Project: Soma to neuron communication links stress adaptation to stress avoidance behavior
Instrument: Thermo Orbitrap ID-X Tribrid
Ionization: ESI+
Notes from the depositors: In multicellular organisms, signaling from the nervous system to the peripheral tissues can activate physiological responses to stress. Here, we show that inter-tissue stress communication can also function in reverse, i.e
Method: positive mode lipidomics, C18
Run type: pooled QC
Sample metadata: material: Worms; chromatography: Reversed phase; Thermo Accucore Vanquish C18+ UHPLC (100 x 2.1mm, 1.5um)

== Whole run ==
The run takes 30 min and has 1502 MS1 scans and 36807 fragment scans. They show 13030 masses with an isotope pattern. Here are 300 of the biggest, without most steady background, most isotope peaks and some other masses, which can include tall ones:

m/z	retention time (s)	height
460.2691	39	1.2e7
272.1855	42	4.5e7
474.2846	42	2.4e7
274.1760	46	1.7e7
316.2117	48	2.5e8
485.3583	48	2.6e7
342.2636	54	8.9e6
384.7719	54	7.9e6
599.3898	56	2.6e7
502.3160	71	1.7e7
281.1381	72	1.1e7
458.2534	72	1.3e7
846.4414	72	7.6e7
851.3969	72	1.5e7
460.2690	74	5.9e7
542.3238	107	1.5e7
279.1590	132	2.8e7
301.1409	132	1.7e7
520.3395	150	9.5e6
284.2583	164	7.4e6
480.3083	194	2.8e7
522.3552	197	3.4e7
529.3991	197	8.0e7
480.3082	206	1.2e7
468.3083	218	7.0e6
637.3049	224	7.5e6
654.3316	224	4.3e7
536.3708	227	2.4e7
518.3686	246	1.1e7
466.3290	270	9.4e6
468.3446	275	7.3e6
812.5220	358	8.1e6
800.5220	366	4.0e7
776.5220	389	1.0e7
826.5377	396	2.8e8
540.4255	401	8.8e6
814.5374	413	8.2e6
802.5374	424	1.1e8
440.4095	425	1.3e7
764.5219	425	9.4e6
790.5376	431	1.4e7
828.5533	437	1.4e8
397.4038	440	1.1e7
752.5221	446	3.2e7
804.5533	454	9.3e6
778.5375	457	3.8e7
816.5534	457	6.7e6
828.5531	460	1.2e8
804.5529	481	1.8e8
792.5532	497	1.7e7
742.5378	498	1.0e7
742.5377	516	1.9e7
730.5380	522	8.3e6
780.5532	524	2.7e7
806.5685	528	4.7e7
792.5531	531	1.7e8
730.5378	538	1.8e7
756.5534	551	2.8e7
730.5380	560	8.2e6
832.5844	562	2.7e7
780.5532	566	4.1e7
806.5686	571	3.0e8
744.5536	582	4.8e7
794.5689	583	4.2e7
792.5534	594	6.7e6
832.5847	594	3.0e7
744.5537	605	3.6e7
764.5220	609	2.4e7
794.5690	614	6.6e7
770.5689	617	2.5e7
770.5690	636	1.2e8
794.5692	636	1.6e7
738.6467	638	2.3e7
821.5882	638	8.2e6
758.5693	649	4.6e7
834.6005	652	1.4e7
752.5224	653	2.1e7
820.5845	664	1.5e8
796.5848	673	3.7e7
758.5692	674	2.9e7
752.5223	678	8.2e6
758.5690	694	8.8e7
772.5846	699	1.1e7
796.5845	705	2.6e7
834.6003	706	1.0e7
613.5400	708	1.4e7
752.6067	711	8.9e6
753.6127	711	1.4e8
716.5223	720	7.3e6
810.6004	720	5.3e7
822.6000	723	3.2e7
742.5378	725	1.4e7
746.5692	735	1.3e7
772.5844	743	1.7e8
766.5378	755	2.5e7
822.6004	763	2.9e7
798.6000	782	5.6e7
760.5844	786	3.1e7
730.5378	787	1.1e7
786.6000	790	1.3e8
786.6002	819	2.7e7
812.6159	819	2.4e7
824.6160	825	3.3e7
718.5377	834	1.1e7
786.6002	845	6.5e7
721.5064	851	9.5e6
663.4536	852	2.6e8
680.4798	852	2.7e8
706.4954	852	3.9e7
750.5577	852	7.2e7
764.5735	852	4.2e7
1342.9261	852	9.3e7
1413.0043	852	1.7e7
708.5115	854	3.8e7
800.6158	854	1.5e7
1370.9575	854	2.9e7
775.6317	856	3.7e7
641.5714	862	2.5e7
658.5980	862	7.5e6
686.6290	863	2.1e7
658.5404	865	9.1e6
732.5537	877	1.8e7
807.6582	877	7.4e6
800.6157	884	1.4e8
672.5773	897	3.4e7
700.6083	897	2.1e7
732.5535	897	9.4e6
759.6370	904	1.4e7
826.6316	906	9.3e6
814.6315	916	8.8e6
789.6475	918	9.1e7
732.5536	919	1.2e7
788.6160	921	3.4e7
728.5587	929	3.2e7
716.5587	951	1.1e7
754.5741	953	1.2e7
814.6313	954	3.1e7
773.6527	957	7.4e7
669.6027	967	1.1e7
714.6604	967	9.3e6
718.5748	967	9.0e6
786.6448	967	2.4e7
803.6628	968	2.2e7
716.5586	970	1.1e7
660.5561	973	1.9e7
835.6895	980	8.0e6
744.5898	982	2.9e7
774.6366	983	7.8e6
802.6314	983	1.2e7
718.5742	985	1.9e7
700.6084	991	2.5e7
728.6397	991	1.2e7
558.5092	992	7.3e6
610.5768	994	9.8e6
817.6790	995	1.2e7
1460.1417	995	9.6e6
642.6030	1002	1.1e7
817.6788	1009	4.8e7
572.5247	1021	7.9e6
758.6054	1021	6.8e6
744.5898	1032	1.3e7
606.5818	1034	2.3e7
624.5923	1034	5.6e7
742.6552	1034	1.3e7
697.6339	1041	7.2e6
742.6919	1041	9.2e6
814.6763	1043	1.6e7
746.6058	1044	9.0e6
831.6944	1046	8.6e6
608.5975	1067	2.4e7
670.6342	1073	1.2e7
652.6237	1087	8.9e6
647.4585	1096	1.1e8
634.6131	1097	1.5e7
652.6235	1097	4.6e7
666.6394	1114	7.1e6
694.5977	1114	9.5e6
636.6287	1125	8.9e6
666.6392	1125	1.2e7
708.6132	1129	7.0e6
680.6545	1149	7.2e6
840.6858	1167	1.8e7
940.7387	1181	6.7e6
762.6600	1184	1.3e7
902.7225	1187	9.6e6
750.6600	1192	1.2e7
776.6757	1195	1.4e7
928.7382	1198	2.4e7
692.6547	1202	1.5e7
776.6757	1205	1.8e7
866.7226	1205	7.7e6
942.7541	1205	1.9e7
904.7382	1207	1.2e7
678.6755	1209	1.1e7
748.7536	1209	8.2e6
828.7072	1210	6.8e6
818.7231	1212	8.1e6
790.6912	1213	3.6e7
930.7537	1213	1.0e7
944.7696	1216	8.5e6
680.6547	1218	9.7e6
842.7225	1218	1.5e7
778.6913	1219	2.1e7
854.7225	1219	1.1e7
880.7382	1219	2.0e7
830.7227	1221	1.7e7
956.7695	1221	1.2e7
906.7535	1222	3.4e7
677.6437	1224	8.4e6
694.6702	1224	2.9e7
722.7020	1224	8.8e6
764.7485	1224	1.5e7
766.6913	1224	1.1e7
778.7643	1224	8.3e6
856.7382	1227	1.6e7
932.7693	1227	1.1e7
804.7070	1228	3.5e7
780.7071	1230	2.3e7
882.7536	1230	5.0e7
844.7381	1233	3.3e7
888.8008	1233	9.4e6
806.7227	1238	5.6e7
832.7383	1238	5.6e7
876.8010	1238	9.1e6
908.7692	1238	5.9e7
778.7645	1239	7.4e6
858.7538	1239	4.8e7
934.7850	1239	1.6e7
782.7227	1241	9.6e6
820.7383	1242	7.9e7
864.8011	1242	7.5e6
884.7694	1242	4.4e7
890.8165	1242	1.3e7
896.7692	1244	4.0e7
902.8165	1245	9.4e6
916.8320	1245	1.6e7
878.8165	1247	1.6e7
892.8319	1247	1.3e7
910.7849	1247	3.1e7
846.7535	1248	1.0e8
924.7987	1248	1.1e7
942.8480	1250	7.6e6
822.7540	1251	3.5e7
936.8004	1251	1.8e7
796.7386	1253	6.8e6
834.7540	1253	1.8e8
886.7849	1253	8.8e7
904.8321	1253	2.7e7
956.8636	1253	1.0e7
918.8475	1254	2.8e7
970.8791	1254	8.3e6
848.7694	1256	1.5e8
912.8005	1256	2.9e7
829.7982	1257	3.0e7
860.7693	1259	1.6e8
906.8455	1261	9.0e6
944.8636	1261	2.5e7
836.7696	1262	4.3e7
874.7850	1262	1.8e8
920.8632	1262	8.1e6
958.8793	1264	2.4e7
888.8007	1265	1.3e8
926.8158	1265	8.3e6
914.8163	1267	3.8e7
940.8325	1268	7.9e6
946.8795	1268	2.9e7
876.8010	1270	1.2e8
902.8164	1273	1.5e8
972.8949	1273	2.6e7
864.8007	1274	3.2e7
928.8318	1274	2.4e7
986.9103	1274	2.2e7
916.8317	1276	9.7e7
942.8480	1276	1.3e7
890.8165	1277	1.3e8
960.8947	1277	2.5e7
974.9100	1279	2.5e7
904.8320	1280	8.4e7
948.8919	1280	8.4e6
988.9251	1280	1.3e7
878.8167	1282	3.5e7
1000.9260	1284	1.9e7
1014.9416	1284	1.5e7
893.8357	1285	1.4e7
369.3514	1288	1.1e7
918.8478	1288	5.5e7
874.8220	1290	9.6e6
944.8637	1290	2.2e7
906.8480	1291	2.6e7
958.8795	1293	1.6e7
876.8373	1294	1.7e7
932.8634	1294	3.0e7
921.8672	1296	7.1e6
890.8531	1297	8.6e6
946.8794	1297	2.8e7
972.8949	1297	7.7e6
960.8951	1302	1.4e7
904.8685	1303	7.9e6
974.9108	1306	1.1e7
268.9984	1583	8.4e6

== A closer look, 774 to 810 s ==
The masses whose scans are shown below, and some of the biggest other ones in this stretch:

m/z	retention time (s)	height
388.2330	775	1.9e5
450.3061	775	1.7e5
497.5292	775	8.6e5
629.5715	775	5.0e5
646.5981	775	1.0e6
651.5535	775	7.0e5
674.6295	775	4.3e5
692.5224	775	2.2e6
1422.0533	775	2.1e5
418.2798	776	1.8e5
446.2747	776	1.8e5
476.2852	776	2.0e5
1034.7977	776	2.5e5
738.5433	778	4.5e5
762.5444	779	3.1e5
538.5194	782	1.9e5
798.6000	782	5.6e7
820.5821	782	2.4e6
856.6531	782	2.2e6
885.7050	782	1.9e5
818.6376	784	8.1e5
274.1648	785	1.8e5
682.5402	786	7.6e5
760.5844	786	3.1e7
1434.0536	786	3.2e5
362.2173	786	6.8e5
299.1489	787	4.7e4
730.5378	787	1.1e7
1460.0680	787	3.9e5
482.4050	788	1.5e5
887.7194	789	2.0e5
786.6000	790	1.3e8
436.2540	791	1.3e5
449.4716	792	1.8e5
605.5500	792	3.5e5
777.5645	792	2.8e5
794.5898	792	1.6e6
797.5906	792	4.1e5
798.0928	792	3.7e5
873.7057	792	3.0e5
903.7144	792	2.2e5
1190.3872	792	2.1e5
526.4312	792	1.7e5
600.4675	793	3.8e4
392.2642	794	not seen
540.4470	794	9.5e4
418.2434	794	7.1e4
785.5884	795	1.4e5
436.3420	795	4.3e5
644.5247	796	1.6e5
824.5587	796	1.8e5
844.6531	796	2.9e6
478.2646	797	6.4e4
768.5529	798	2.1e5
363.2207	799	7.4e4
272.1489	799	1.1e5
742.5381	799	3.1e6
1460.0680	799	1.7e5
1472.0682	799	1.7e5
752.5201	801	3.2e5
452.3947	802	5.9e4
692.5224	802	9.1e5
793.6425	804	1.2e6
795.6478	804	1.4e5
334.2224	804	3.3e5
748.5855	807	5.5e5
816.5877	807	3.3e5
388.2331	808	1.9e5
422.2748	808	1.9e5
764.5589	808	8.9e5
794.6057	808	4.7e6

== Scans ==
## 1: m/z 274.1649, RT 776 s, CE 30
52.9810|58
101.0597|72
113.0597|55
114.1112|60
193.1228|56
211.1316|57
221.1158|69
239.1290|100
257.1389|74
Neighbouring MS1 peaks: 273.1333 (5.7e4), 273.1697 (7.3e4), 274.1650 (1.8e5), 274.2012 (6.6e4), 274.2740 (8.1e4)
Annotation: C13H24NO5+; most likely C13H20O5 as [M+NH4]+. No structure assigned.
Peak formulas, by exact mass:
221.1158 C13H17O3+
211.1316 C12H19O3+
193.1228 C12H17O2+
113.0597 C6H9O2+
101.0597 C5H9O2+

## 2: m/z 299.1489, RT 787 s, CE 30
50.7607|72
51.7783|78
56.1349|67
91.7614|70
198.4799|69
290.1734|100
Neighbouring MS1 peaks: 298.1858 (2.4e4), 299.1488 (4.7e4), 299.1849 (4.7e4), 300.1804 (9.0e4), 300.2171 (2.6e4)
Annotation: Best ion formula, uncertain: C15H23O6+. This ion alone may not settle the call. Some main peaks are unassigned, so the spectrum may be mixed. The spectrum may be mixed.

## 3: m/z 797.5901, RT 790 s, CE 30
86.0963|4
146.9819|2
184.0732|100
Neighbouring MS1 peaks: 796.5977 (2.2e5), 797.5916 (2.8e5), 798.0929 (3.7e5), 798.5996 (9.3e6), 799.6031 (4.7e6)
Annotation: Best ion formula, uncertain: C45H83NO8P+. The spectrum may be mixed.

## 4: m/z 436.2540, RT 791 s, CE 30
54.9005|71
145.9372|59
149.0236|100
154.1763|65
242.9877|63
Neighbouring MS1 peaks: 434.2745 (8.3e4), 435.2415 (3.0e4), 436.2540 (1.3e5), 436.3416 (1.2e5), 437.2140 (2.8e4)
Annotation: Best ion formula, uncertain: C20H38NO9+. This ion alone may not settle the call. Some main peaks are unassigned, so the spectrum may be mixed.

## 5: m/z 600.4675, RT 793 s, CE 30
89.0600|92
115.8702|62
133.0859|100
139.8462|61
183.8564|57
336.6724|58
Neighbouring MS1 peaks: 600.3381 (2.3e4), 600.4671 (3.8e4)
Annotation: [M+NH4]+ of C30H62O10; a weak lead is Polidocanol, CCCCCCCCCCCCOCCOCCOCCOCCOCCOCCOCCOCCOCCO or something close to it. Some main peaks are unassigned, so the spectrum may be mixed.

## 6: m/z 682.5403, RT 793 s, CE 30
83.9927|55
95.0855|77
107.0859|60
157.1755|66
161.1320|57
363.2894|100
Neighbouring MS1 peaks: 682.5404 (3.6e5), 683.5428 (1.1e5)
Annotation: C43H72NO5+; most likely C43H68O5 as [M+NH4]+. No structure assigned. This scan alone may not settle the call.
Peak formulas, by exact mass:
363.2894 C23H39O3+
161.1320 C12H17+
107.0859 C8H11+
95.0855 C7H11+

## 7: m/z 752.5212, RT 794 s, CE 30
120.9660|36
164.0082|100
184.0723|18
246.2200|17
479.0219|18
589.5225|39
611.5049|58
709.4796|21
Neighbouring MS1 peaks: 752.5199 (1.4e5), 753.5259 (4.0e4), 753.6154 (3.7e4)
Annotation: Ion formula C40H76NNaO8P+; adduct and structure open.

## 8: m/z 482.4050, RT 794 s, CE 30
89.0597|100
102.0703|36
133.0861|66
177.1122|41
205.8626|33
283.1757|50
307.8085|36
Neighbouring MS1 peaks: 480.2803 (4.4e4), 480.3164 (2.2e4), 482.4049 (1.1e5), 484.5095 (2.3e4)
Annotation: [M+NH4]+ of C25H52O7; a weak lead is CCCCCCCCCCCCCOCCOCCOCCOCCOCCOCCO or something close to it.
Possible structures for C25H52O7 [M+NH4]+ (probability):
44% CCCCCCCCCCCCCOCCOCCOCCOCCOCCOCCO
56% something else

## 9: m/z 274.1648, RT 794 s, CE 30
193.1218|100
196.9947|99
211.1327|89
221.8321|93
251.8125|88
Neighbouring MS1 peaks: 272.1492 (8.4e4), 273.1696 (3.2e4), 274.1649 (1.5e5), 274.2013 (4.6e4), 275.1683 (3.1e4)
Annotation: Ion formula C13H24NO5+; adduct and structure open. This scan alone may not settle the call.

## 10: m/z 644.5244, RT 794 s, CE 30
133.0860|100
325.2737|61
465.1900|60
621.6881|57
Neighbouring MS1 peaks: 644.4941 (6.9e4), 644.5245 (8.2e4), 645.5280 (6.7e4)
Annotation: Best ion formula, uncertain: C40H70NO5+.
Peak formulas, by exact mass:
325.2737 C20H37O3+

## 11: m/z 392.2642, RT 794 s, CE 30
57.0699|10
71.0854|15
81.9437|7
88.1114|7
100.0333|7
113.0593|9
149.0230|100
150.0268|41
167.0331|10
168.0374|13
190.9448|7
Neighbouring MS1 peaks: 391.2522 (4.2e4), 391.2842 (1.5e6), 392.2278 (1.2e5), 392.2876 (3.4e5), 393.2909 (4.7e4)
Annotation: By mass alone: 113.0593 C6H9O2+, 88.1114 C5H14N+, 71.0854 C5H11+, 57.0699 C4H9+. No confident formula. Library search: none.

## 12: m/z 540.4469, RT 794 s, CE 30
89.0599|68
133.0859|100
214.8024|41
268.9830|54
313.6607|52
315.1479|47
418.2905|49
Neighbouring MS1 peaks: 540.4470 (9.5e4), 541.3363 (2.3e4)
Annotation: Best ion formula, uncertain: C28H62NO8+. Some main peaks are unassigned, so the spectrum may be mixed.

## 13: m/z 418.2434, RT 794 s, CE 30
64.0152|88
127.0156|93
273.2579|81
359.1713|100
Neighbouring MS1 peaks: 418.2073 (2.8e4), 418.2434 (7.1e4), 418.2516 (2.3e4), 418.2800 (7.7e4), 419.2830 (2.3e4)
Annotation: Best ion formula, uncertain: C20H36NO8+. This scan alone may not settle the call. The spectrum may be mixed.

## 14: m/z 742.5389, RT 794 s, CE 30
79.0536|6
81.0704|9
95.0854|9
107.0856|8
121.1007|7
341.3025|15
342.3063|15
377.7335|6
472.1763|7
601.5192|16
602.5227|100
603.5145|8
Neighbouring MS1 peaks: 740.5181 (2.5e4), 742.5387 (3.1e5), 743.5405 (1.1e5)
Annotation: Ion formula C41H77NO8P+; adduct and structure open.

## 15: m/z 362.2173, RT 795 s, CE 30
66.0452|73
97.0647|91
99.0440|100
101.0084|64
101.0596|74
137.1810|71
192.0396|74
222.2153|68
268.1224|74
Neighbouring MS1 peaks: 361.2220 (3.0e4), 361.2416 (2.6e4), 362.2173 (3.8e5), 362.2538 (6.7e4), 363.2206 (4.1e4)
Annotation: Ion formula C17H32NO7+; adduct and structure open. This scan alone may not settle the call. Some main peaks are unassigned, so the spectrum may be mixed.

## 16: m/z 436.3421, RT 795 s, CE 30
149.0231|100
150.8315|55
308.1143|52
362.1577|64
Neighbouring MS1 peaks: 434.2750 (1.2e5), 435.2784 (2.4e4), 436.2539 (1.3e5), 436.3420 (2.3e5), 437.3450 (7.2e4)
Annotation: Best ion formula, uncertain: C26H46NO4+. Some main peaks are unassigned, so the spectrum may be mixed.

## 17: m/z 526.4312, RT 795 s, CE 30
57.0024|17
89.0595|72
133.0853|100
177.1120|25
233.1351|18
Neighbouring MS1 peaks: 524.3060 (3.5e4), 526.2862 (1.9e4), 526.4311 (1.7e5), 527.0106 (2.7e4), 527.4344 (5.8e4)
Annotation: C27H60NO8+; most likely C27H56O8 as [M+NH4]+. No structure assigned.

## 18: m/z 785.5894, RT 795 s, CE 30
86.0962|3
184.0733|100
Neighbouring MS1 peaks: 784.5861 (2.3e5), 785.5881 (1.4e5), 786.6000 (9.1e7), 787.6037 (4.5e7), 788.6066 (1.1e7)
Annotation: Best ion formula, uncertain: C44H83NO8P+. What was isolated is the M+1 isotope of that ion. The spectrum may be mixed.

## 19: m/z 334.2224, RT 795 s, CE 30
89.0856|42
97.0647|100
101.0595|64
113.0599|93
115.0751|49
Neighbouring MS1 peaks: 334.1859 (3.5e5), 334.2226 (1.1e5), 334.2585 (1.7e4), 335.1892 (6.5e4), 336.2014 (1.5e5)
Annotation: Best ion formula, uncertain: C16H32NO6+. The spectrum may be mixed.
Peak formulas, by exact mass:
115.0751 C6H11O2+
113.0599 C6H9O2+
101.0595 C5H9O2+
97.0647 C6H9O+

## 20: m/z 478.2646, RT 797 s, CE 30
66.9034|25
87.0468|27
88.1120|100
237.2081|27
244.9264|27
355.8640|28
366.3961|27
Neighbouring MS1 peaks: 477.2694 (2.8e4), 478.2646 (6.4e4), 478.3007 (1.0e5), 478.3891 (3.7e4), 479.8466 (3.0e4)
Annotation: By mass alone: 88.1120 C5H14N+. Candidate ion formulas, none certain: C22H40NO10+, score 0.11. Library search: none. The spectrum may be mixed.

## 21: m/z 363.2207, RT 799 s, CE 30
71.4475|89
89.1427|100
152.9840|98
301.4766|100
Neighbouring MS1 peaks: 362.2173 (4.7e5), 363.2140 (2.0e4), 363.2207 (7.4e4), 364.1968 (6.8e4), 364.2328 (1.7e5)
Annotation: Best ion formula, uncertain: C17H32NO7+. What was isolated is the M+1 isotope of that ion. The spectrum may be mixed.

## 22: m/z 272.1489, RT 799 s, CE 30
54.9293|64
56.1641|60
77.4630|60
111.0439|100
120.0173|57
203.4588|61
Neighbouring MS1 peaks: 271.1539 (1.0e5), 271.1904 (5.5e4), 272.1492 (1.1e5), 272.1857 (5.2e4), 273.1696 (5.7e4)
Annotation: Best ion formula, uncertain: C13H22NO5+. This scan alone may not settle the call. Some main peaks are unassigned, so the spectrum may be mixed.

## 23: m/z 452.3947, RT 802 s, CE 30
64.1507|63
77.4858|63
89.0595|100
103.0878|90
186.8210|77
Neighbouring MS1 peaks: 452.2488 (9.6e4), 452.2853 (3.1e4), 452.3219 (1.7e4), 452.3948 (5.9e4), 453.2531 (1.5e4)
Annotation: Best ion formula, uncertain: C24H54NO6+. This scan alone may not settle the call. Some main peaks are unassigned, so the spectrum may be mixed. The spectrum may be mixed.

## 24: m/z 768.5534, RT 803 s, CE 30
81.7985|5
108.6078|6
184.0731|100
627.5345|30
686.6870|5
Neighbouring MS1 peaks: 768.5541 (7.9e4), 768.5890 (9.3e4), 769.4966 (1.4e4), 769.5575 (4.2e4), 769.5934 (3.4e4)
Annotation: Best ion formula, uncertain: C43H79NO8P+. The spectrum may be mixed.
Peak formulas, by exact mass:
627.5345 C41H71O4+
184.0731 C5H15NO4P+

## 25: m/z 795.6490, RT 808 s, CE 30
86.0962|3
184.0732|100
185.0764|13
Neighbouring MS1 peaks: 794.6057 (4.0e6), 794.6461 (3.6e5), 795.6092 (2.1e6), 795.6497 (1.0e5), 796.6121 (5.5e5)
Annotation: Likely the lipid PC 35:0 (C43H86NO8P, [M+NH4]+). What was isolated is the M+2 isotope of that ion. The spectrum may be mixed.

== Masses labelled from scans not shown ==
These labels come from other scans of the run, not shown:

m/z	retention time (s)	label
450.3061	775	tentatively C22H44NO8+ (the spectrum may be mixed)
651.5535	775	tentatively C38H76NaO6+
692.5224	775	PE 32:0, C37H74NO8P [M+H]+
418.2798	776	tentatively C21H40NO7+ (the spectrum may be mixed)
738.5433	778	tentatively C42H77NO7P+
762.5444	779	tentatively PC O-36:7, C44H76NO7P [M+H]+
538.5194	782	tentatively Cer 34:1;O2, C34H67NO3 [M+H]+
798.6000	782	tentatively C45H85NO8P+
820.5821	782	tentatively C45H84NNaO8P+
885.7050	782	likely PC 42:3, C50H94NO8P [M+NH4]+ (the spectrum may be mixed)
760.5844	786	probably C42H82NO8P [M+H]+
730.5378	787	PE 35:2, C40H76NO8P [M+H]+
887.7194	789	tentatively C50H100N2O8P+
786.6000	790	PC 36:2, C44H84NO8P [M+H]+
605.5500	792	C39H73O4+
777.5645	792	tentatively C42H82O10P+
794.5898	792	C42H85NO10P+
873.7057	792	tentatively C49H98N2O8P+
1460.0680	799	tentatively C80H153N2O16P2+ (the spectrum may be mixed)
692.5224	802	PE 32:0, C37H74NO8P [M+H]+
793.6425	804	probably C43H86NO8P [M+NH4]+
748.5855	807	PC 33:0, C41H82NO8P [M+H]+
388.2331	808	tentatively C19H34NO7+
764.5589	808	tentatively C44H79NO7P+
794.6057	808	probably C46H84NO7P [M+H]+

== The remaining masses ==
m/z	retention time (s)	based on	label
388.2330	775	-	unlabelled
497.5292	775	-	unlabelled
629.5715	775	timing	probably [M+H]+ of the molecule that gives 651.5535 (tentatively C38H76O6)
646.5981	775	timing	probably [M+NH4]+ of the molecule that gives 651.5535 (tentatively C38H76O6)
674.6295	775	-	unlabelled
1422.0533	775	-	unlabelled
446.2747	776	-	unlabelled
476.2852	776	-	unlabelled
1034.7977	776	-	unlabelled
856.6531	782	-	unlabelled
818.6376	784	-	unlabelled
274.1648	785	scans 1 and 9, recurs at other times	probably C13H20O5 [M+NH4]+ (perhaps background, or a peak's tail)
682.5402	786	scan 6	probably C43H68O5 [M+NH4]+
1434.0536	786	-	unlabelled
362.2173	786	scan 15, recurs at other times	probably C17H32NO7+ (the spectrum may be mixed) (perhaps background, or a peak's tail)
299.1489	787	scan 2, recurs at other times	tentatively C15H23O6+ (the spectrum may be mixed) (perhaps background, or a peak's tail)
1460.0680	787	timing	probably [2M+H]+ of the molecule that gives 730.5378 (PE 35:2)
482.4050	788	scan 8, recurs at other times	tentatively CCCCCCCCCCCCCOCCOCCOCCOCCOCCOCCO or an isomer, C25H52O7 [M+NH4]+, usually a lab contaminant (perhaps background, or a peak's tail)
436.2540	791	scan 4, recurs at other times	tentatively C20H38NO9+ (the spectrum may be mixed) (perhaps background, or a peak's tail)
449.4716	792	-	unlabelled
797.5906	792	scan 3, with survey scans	probably an isotope peak of 794.5898
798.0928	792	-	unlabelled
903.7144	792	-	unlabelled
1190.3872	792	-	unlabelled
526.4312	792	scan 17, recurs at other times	probably C27H56O8 [M+NH4]+ (perhaps background, or a peak's tail)
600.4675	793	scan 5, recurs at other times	tentatively Polidocanol or an isomer, C30H62O10 [M+NH4]+ (the spectrum may be mixed), usually a lab contaminant (perhaps background, or a peak's tail)
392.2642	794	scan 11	unlabelled
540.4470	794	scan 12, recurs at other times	tentatively C28H62NO8+ (the spectrum may be mixed) (perhaps background, or a peak's tail)
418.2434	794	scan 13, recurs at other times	tentatively C20H36NO8+ (the spectrum may be mixed) (perhaps background, or a peak's tail)
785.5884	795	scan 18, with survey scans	probably an isotope peak of 784.5853
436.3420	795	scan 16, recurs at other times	tentatively C26H46NO4+ (the spectrum may be mixed) (perhaps background, or a peak's tail)
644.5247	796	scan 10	tentatively C40H70NO5+
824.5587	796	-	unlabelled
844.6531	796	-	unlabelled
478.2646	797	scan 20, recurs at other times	unlabelled (perhaps background, or a peak's tail)
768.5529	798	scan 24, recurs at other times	tentatively C43H79NO8P+ (the spectrum may be mixed) (perhaps background, or a peak's tail)
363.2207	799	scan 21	perhaps an isotope peak of C17H32NO7+
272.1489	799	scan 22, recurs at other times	tentatively C13H22NO5+ (the spectrum may be mixed) (perhaps background, or a peak's tail)
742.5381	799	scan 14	probably C41H77NO8P+
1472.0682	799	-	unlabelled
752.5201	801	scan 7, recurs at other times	probably C40H76NNaO8P+ (perhaps background, or a peak's tail)
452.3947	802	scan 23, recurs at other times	tentatively C24H54NO6+ (the spectrum may be mixed) (perhaps background, or a peak's tail)
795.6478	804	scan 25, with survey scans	probably an isotope peak of 793.6425
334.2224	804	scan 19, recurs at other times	tentatively C16H32NO6+ (the spectrum may be mixed) (perhaps background, or a peak's tail)
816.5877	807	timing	probably [M+Na]+ of the molecule that gives 794.6057 (C46H84NO7P)
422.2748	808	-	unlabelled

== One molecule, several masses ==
- At 775 s, 3 masses probably come from one molecule, C38H76O6: 651.5535 [M+Na]+, 629.5715 [M+H]+ and 646.5981 [M+NH4]+.
- At 787 s, 2 masses probably come from one molecule, PE 35:2 (C40H76NO8P): 730.5378 [M+H]+ and 1460.0680 [2M+H]+.
- At 808 s, 2 masses probably come from one molecule, C46H84NO7P: 794.6057 [M+H]+ and 816.5877 [M+Na]+.